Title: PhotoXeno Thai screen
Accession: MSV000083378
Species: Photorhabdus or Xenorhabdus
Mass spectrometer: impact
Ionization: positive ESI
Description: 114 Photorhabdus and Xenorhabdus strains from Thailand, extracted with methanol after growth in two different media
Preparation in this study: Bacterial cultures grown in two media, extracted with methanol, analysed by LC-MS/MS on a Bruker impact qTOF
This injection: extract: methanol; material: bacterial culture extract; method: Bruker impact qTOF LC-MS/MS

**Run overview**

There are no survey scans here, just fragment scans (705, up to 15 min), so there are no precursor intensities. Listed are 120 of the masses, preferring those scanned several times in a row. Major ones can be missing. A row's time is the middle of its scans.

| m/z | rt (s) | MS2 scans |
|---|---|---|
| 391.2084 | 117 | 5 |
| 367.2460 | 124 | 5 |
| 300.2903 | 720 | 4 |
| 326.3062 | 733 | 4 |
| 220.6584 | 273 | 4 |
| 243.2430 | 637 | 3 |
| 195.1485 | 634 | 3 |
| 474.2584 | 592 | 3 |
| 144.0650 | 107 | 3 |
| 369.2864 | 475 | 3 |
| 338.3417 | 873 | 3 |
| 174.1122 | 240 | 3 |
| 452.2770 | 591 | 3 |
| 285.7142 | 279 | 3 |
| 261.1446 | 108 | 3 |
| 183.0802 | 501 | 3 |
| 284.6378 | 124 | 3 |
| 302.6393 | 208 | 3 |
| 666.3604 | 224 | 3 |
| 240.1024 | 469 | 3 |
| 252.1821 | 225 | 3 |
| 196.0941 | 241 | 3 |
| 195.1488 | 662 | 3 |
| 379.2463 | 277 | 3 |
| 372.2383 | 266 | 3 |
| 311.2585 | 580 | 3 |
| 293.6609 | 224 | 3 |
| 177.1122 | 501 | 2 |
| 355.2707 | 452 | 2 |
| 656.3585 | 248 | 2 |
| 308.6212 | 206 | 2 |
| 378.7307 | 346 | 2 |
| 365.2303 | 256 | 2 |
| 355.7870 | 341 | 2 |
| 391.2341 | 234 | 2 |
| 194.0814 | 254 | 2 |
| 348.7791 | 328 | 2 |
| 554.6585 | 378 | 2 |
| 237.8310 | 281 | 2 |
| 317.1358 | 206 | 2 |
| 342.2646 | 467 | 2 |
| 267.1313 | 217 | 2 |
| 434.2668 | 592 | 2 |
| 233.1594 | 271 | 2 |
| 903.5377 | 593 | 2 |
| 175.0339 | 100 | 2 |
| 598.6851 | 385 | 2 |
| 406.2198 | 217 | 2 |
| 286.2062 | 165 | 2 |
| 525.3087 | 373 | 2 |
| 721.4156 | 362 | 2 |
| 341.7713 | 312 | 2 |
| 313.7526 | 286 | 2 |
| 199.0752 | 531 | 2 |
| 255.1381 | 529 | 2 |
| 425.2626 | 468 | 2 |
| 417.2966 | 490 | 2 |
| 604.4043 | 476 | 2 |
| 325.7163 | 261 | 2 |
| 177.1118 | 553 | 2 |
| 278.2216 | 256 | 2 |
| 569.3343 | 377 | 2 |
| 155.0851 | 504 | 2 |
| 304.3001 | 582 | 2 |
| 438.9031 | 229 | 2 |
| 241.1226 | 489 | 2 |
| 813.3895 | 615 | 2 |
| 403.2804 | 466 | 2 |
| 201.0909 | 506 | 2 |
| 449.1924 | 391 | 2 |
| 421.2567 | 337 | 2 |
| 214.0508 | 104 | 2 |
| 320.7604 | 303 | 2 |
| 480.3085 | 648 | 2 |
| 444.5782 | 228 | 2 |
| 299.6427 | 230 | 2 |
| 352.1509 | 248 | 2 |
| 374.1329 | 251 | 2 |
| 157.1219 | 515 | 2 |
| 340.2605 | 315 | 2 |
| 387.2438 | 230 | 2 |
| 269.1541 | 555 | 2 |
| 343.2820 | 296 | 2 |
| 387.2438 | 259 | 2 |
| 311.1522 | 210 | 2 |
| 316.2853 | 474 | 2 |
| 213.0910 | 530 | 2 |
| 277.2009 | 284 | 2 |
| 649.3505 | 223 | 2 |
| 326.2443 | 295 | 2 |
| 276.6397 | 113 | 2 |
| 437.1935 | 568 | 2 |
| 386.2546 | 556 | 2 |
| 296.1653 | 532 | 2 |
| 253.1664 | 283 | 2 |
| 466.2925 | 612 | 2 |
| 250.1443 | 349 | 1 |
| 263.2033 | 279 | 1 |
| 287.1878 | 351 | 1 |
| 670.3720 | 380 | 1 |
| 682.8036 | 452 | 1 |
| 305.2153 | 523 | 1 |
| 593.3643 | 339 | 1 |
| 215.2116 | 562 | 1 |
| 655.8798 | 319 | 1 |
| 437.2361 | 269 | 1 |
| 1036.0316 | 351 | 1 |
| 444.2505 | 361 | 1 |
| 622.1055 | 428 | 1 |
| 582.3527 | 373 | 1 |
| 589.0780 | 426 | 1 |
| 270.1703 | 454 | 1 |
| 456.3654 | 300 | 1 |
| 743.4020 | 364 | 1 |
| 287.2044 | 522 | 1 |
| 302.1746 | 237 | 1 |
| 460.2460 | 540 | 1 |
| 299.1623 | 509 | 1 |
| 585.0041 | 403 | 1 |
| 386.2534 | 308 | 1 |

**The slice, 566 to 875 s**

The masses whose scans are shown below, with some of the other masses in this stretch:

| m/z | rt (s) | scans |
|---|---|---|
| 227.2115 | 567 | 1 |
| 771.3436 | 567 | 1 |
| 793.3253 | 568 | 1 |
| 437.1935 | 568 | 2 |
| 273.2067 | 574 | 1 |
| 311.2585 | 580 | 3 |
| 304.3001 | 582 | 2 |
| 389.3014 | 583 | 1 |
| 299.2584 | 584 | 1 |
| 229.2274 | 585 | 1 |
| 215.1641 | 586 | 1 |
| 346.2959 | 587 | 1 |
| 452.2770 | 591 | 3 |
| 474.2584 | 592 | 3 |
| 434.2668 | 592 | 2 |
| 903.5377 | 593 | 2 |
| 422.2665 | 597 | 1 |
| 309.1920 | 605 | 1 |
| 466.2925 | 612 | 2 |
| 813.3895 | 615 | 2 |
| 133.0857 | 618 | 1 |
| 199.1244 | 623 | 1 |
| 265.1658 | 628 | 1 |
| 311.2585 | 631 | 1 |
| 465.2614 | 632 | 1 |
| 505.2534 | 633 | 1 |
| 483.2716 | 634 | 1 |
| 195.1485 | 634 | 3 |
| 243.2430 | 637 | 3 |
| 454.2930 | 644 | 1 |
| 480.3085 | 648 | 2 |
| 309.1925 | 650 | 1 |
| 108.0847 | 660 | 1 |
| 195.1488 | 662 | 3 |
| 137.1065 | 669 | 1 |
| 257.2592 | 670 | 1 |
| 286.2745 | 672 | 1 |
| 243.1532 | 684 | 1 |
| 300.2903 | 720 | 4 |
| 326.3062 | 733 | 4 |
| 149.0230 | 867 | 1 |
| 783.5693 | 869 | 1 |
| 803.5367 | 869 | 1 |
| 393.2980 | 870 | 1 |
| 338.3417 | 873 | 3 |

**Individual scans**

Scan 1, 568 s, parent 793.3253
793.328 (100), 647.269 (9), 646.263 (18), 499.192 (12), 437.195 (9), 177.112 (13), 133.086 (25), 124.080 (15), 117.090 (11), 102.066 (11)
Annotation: Ion C44H46N6NaO7+, likely [M+Na]+ of C44H46N6O7; structure open. Another ion of the same compound would help confirm this. Estimated probability 0.73.
Fragment ions: 102.066 C3H8N3O+ | 117.090 C6H13O2+ | 793.328 precursor

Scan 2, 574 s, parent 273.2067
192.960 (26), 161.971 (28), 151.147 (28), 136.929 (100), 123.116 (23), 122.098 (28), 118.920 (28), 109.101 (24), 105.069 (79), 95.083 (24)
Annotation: By mass alone: 122.098 C8H12N+, 109.101 C8H13+.

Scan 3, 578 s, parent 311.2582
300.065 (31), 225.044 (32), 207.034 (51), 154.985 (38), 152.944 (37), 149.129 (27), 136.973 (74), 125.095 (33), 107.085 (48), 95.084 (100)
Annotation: Best ion formula, uncertain: C19H35O3+. This scan alone may not settle the call. Some main peaks are unassigned, so the spectrum may be mixed.

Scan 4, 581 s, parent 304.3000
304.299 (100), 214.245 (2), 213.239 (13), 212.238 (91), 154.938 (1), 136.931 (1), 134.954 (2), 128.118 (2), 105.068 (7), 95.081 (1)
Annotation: [M]+ of C21H38N; a weak lead is Benzododecinium, CCCCCCCCCCCC[N+](C)(C)Cc1ccccc1 or something close to it. This scan alone may not settle the call. Estimated probability 0.54.
Fragment ions: 105.068 C8H9+ | 212.238 C14H30N+ | 304.299 precursor

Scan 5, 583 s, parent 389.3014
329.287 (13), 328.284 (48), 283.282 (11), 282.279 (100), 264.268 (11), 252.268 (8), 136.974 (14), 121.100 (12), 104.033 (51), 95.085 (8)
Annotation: By mass alone: 104.033 C3H6NO3+.

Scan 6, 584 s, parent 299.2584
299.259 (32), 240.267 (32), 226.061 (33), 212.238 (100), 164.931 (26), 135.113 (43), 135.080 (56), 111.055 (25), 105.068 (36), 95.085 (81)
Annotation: Best ion formula, uncertain: C18H35O3+. This scan alone may not settle the call. Some main peaks are unassigned, so the spectrum may be mixed.

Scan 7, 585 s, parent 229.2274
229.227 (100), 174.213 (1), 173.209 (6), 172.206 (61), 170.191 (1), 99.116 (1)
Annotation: Ion C13H29N2O+, likely [M+H]+ of C13H28N2O; structure open. Estimated probability 0.96.
Fragment ions: 172.206 C11H26N+ | 229.227 precursor
Candidates for C13H28N2O [M+H]+, with the chance of each: 2-amino-N-undecylacetamide, CCCCCCCCCCCNC(=O)CN (0.49) | other (0.51)

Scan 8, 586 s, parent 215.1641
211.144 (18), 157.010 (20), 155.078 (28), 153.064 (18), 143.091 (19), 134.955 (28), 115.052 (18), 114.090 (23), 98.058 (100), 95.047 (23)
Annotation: Unknown.

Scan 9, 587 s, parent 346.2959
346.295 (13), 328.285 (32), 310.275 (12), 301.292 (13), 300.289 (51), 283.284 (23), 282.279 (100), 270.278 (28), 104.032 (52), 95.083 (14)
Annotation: Mass differences fit H2O to 328.285, 2 H2O to 310.275, CH2O2 to 300.289, CH2O2 + H2O to 282.279. Candidate ion formulas, none certain: C19H40NO4+, score 0.80. The first would be C19H39NO4 as [M+H]+. If C19H40NO4+: fragments: 328.285 C19H38NO3+, 310.275 C19H36NO2+, 300.289 C18H38NO2+, 282.279 C18H36NO+, 270.278 C17H36NO+, 104.032 C3H6NO3+, 95.083 C7H11+.

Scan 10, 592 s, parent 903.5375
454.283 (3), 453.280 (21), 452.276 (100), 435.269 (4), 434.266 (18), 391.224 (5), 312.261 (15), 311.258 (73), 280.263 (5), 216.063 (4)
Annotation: Best ion formula, uncertain: C42H85N2O14P2+. Estimated probability 0.82. Likely class: Glycerophospholipids.
Fragment ions: 280.263 C18H34NO+

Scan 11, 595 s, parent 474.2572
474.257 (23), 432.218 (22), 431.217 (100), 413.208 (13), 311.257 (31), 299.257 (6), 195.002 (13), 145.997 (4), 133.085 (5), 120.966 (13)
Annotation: A weak lead: LPE 16:1, C21H42NO7P, [M+Na]+. Estimated probability 0.50.
Fragment ions: 120.966 C2H2O4P+ | 133.085 C6H13O3+ | 299.257 C18H35O3+ | 413.208 C19H35NaO6P+ | 431.217 C19H37NaO7P+ | 474.257 precursor

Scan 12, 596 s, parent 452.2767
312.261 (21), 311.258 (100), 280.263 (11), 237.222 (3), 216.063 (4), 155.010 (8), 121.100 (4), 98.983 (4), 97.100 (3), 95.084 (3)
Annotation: Appears at about the same time as scan 11, and the two masses fit one molecule, C21H42NO7P, as [M+Na]+ there and [M+H]+ here. Fragments are those of a lysophosphatidylethanolamine. Mass fits LPE 16:1, C21H42NO7P, as [M+H]+.
Fragment ions: 98.983 H4O4P+ | 121.100 C9H13+ | 155.010 C3H8O5P+ | 280.263 C18H34NO+ | 311.258 C19H35O3+

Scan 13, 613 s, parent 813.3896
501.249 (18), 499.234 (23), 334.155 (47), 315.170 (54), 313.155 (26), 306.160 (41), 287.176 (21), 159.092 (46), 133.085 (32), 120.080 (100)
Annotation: Best ion formula, uncertain: C47H53N6O7+. Estimated probability 0.56.
Fragment ions: 120.080 C8H10N+ | 159.092 C10H11N2+ | 306.160 C19H20N3O+

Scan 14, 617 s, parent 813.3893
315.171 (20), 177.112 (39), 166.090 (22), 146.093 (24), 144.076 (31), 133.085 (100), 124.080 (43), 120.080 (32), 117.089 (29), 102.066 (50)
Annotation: Best ion formula, uncertain: C47H53N6O7+. Estimated probability 0.56.
Fragment ions: 102.066 C3H8N3O+ | 120.080 C8H10N+ | 144.076 C5H10N3O2+

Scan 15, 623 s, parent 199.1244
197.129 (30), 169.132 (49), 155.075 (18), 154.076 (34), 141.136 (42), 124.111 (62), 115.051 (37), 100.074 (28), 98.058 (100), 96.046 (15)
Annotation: By mass alone: 141.136 C8H17N2+.

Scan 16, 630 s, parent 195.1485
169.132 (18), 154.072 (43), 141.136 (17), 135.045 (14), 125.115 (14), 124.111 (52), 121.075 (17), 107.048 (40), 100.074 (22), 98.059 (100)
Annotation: No confident match or formula.

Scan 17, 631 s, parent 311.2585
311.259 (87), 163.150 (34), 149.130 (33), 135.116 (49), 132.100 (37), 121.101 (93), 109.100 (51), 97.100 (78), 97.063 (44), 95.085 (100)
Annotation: Best ion formula, uncertain: C19H35O3+. Estimated probability 0.61.
Fragment ions: 95.085 C7H11+ | 97.063 C6H9O+ | 97.100 C7H13+ | 109.100 C8H13+ | 121.101 C9H13+ | 135.116 C10H15+ | 149.130 C11H17+ | 311.259 precursor

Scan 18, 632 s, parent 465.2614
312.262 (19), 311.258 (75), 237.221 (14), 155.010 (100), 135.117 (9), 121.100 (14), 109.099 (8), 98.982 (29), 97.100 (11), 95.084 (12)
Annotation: Composition C22H42O8P+; not identified further. Estimated probability 0.91. Likely class: Glycerophospholipids.
Fragment ions: 95.084 C7H11+ | 97.100 C7H13+ | 98.982 H4O4P+ | 109.099 C8H13+ | 121.100 C9H13+ | 135.117 C10H15+ | 155.010 C3H8O5P+ | 237.221 C16H29O+ | 311.258 C19H35O3+

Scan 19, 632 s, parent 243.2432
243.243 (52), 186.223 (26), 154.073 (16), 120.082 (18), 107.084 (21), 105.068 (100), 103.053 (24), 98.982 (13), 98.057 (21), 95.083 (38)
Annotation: Candidate ion formulas, none certain: C14H31N2O+, score 0.09.

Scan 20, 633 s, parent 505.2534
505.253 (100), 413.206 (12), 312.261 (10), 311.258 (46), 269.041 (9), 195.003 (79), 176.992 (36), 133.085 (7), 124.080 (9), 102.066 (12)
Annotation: [M+Na]+ of LPG 16:1, C22H43O9P. Estimated probability 0.95.
Fragment ions: 133.085 C6H13O3+ | 311.258 C19H35O3+ | 505.253 precursor

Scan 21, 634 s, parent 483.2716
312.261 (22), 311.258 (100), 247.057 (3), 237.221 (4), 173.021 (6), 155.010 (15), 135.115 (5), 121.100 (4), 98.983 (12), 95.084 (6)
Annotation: Elutes with scan 20, and the two masses fit one molecule, C22H43O9P, as [M+Na]+ there and [M+H]+ here. The ion is then C22H44O9P+.
Fragment ions: 95.084 C7H11+ | 98.983 H4O4P+ | 135.115 C10H15+ | 155.010 C3H8O5P+ | 237.221 C16H29O+ | 311.258 C19H35O3+

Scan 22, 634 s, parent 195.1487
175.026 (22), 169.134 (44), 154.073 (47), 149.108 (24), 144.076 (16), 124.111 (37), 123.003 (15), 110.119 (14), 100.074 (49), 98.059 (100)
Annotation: Mass differences fit C2H6O to 149.108. By mass alone: 169.134 C9H17N2O+.

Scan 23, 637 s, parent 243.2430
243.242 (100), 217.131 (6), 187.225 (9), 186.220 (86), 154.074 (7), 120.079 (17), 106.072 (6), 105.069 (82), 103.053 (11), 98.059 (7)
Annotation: Candidate ion formulas, none certain: C14H31N2O+, score 0.31.

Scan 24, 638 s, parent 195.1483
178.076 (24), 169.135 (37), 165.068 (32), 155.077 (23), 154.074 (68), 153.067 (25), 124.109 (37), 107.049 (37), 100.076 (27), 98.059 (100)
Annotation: No annotation.

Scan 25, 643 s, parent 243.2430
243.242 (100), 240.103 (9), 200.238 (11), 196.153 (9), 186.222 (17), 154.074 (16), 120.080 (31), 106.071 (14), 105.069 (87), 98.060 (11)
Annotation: Mass differences fit HNCO to 200.238. Candidate ion formulas, none certain: C14H31N2O+, score 0.20.

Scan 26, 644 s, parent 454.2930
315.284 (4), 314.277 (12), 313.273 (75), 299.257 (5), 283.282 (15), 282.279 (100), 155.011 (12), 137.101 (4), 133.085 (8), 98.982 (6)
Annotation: Probably LPE 16:0, C21H44NO7P, as [M+H]+. Estimated probability 0.81.
Fragment ions: 133.085 C6H13O3+ | 282.279 C18H36NO+ | 299.257 C18H35O3+ | 313.273 C19H37O3+

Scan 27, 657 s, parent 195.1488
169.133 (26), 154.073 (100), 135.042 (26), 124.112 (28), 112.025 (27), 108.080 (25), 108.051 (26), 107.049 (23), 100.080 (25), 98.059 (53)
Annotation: By mass alone: 124.112 C8H14N+.

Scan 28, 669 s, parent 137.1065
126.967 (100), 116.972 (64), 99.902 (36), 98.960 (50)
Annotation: Best ion formula, uncertain: C8H13N2+. Some main peaks are unassigned, so the spectrum may be mixed.

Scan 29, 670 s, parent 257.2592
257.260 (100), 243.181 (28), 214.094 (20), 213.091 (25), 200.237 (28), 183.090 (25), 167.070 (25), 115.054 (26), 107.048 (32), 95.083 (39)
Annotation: Best ion formula, uncertain: C15H33N2O+. This scan alone may not settle the call. Some main peaks are unassigned, so the spectrum may be mixed.

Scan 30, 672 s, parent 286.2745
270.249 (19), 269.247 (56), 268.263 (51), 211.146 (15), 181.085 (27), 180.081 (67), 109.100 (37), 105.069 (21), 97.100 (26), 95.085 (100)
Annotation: Best ion formula, uncertain: C17H36NO2+. Estimated probability 0.65.
Fragment ions: 95.085 C7H11+ | 97.100 C7H13+ | 105.069 C8H9+ | 109.100 C8H13+ | 268.263 C17H34NO+ | 269.247 C17H33O2+

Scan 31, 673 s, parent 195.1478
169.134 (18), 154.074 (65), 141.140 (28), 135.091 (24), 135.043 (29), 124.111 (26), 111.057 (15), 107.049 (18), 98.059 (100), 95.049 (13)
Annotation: Best ion formula, uncertain: C11H19N2O+.

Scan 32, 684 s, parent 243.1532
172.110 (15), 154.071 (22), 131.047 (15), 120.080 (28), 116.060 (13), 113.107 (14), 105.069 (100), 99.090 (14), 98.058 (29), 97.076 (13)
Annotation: By mass alone: 113.107 C6H13N2+, 99.090 C5H11N2+, 97.076 C5H9N2+.

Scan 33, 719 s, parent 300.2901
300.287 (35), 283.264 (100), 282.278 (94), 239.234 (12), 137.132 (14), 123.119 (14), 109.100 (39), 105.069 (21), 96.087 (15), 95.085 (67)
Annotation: [M+H]+ of C18H37NO2; a weak lead is Palmitoylethanolamide, CCCCCCCCCCCCCCCC(=O)NCCO or something close to it. Estimated probability 0.69. Likely class: Organonitrogen compounds.
Fragment ions: 95.085 C7H11+ | 105.069 C8H9+ | 109.100 C8H13+ | 137.132 C10H17+ | 239.234 C16H31O+ | 282.278 C18H36NO+ | 283.264 C18H35O2+ | 300.287 precursor

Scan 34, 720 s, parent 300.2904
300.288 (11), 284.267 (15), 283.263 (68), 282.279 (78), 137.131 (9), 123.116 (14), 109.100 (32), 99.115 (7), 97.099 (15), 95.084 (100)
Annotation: [M+H]+ of C18H37NO2; probably Palmitoylethanolamide, CCCCCCCCCCCCCCCC(=O)NCCO or a near isomer. Estimated probability 0.71. Likely class: Organonitrogen compounds.
Fragment ions: 95.084 C7H11+ | 97.099 C7H13+ | 99.115 C7H15+ | 109.100 C8H13+ | 123.116 C9H15+ | 137.131 C10H17+ | 282.279 C18H36NO+ | 283.263 C18H35O2+ | 300.288 precursor

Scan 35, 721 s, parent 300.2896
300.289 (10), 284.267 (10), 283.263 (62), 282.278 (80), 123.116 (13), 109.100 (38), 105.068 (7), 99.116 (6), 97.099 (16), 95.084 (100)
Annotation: [M+H]+ of C18H37NO2; probably Palmitoylethanolamide, CCCCCCCCCCCCCCCC(=O)NCCO or a near isomer. Estimated probability 0.71. Likely class: Organonitrogen compounds.
Fragment ions: 95.084 C7H11+ | 97.099 C7H13+ | 99.116 C7H15+ | 105.068 C8H9+ | 109.100 C8H13+ | 123.116 C9H15+ | 282.278 C18H36NO+ | 283.263 C18H35O2+ | 300.289 precursor

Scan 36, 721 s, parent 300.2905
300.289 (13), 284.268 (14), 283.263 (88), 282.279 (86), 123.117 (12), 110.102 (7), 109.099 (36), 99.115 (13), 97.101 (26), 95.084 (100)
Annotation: [M+H]+ of C18H37NO2; probably Palmitoylethanolamide, CCCCCCCCCCCCCCCC(=O)NCCO or a near isomer. Estimated probability 0.71. Likely class: Organonitrogen compounds.
Fragment ions: 95.084 C7H11+ | 97.101 C7H13+ | 99.115 C7H15+ | 109.099 C8H13+ | 123.117 C9H15+ | 282.279 C18H36NO+ | 283.263 C18H35O2+ | 300.289 precursor

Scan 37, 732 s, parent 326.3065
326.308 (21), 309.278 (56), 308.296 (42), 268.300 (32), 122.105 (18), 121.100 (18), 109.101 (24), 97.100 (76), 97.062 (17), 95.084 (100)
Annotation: Best ion formula, uncertain: C20H40NO2+. Estimated probability 0.80.
Fragment ions: 95.084 C7H11+ | 97.062 C6H9O+ | 97.100 C7H13+ | 109.101 C8H13+ | 121.100 C9H13+ | 268.300 C18H38N+ | 308.296 C20H38NO+ | 309.278 C20H37O2+

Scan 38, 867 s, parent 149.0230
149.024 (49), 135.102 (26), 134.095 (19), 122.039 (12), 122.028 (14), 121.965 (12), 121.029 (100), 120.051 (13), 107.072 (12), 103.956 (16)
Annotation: Mass differences fit CO to 121.029. Candidate ion formulas, none certain: C8H5O3+, score 0.10.

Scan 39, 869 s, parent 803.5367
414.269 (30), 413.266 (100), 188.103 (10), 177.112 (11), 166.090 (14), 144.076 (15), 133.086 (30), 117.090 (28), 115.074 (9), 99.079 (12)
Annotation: Best ion formula, uncertain: C48H76NaO8+. This scan alone may not settle the call. Estimated probability 0.67.
Fragment ions: 99.079 C6H11O+ | 115.074 C6H11O2+ | 117.090 C6H13O2+

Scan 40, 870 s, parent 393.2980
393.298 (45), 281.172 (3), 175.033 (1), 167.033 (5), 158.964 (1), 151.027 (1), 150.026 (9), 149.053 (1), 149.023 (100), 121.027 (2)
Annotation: Ion C22H42NaO4+, likely [M+Na]+ of C22H42O4; structure open.

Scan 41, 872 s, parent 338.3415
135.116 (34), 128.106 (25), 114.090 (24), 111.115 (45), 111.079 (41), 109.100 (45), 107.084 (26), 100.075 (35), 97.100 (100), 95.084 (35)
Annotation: Ion C22H44NO+, likely [M+H]+ of C22H43NO; structure open. Estimated probability 0.90. Likely class: Fatty Acyls.
Fragment ions: 95.084 C7H11+ | 97.100 C7H13+ | 100.075 C5H10NO+ | 107.084 C8H11+ | 109.100 C8H13+ | 111.079 C7H11O+ | 111.115 C8H15+ | 114.090 C6H12NO+ | 128.106 C7H14NO+ | 135.116 C10H15+

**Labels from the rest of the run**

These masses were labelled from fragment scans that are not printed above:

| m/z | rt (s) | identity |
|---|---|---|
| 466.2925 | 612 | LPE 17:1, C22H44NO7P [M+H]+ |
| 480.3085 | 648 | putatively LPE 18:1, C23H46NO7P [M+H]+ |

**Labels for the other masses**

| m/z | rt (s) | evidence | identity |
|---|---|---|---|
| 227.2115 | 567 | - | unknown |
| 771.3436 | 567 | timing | probably [M+H]+ of the molecule that gives 793.3253 (C44H46N6O7) |
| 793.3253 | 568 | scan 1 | probably C44H46N6O7 [M+Na]+ |
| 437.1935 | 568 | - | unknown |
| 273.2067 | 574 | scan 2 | unknown |
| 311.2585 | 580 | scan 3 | tentatively C19H35O3+ (the spectrum may be mixed) |
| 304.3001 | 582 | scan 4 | tentatively Benzododecinium or an isomer, C21H38N [M]+, usually a lab contaminant |
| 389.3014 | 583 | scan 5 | unknown |
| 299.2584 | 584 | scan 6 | tentatively C18H35O3+ (the spectrum may be mixed) |
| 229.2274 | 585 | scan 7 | probably C13H28N2O [M+H]+ |
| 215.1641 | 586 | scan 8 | unknown |
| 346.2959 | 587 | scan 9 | unknown |
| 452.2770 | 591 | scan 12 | LPE 16:1, C21H42NO7P [M+H]+ |
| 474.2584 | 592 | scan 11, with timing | probably [M+Na]+ of the molecule that gives 452.2770 (LPE 16:1) |
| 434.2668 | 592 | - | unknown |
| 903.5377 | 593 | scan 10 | tentatively C42H85N2O14P2+ |
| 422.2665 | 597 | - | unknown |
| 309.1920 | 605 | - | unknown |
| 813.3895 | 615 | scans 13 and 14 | tentatively C47H53N6O7+ |
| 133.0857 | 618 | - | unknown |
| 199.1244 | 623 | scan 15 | unknown |
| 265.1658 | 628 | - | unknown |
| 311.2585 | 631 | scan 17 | tentatively C19H35O3+ |
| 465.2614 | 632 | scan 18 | C22H42O8P+ |
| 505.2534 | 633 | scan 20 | LPG 16:1, C22H43O9P [M+Na]+ |
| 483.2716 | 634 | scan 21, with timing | probably [M+H]+ of the molecule that gives 505.2534 (LPG 16:1) |
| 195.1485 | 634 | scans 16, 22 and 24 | unknown |
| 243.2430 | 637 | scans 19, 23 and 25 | unknown |
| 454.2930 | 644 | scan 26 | likely LPE 16:0, C21H44NO7P [M+H]+ |
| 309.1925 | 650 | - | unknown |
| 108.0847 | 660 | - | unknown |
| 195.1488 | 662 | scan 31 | tentatively C11H19N2O+ |
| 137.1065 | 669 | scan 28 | tentatively C8H13N2+ (the spectrum may be mixed) |
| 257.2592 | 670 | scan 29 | tentatively C15H33N2O+ (the spectrum may be mixed) |
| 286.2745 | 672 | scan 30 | tentatively C17H36NO2+ |
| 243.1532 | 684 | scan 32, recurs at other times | unknown (perhaps background, or a peak's tail) |
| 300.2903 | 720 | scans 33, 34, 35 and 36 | likely Palmitoylethanolamide or an isomer, C18H37NO2 [M+H]+ |
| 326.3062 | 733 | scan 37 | tentatively C20H40NO2+ |
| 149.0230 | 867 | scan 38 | unknown |
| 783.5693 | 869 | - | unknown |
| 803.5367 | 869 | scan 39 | tentatively C48H76NaO8+ |
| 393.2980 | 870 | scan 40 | probably C22H42O4 [M+Na]+ |
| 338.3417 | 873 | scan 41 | probably C22H43NO [M+H]+ |

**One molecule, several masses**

- At 568 s, 2 masses probably come from one molecule, C44H46N6O7: 793.3253 [M+Na]+ and 771.3436 [M+H]+.
- At 591 s, 2 masses probably come from one molecule, LPE 16:1 (C21H42NO7P): 452.2770 [M+H]+ and 474.2584 [M+Na]+.
- At 633 s, 2 masses probably come from one molecule, LPG 16:1 (C22H43O9P): 505.2534 [M+Na]+ and 483.2716 [M+H]+.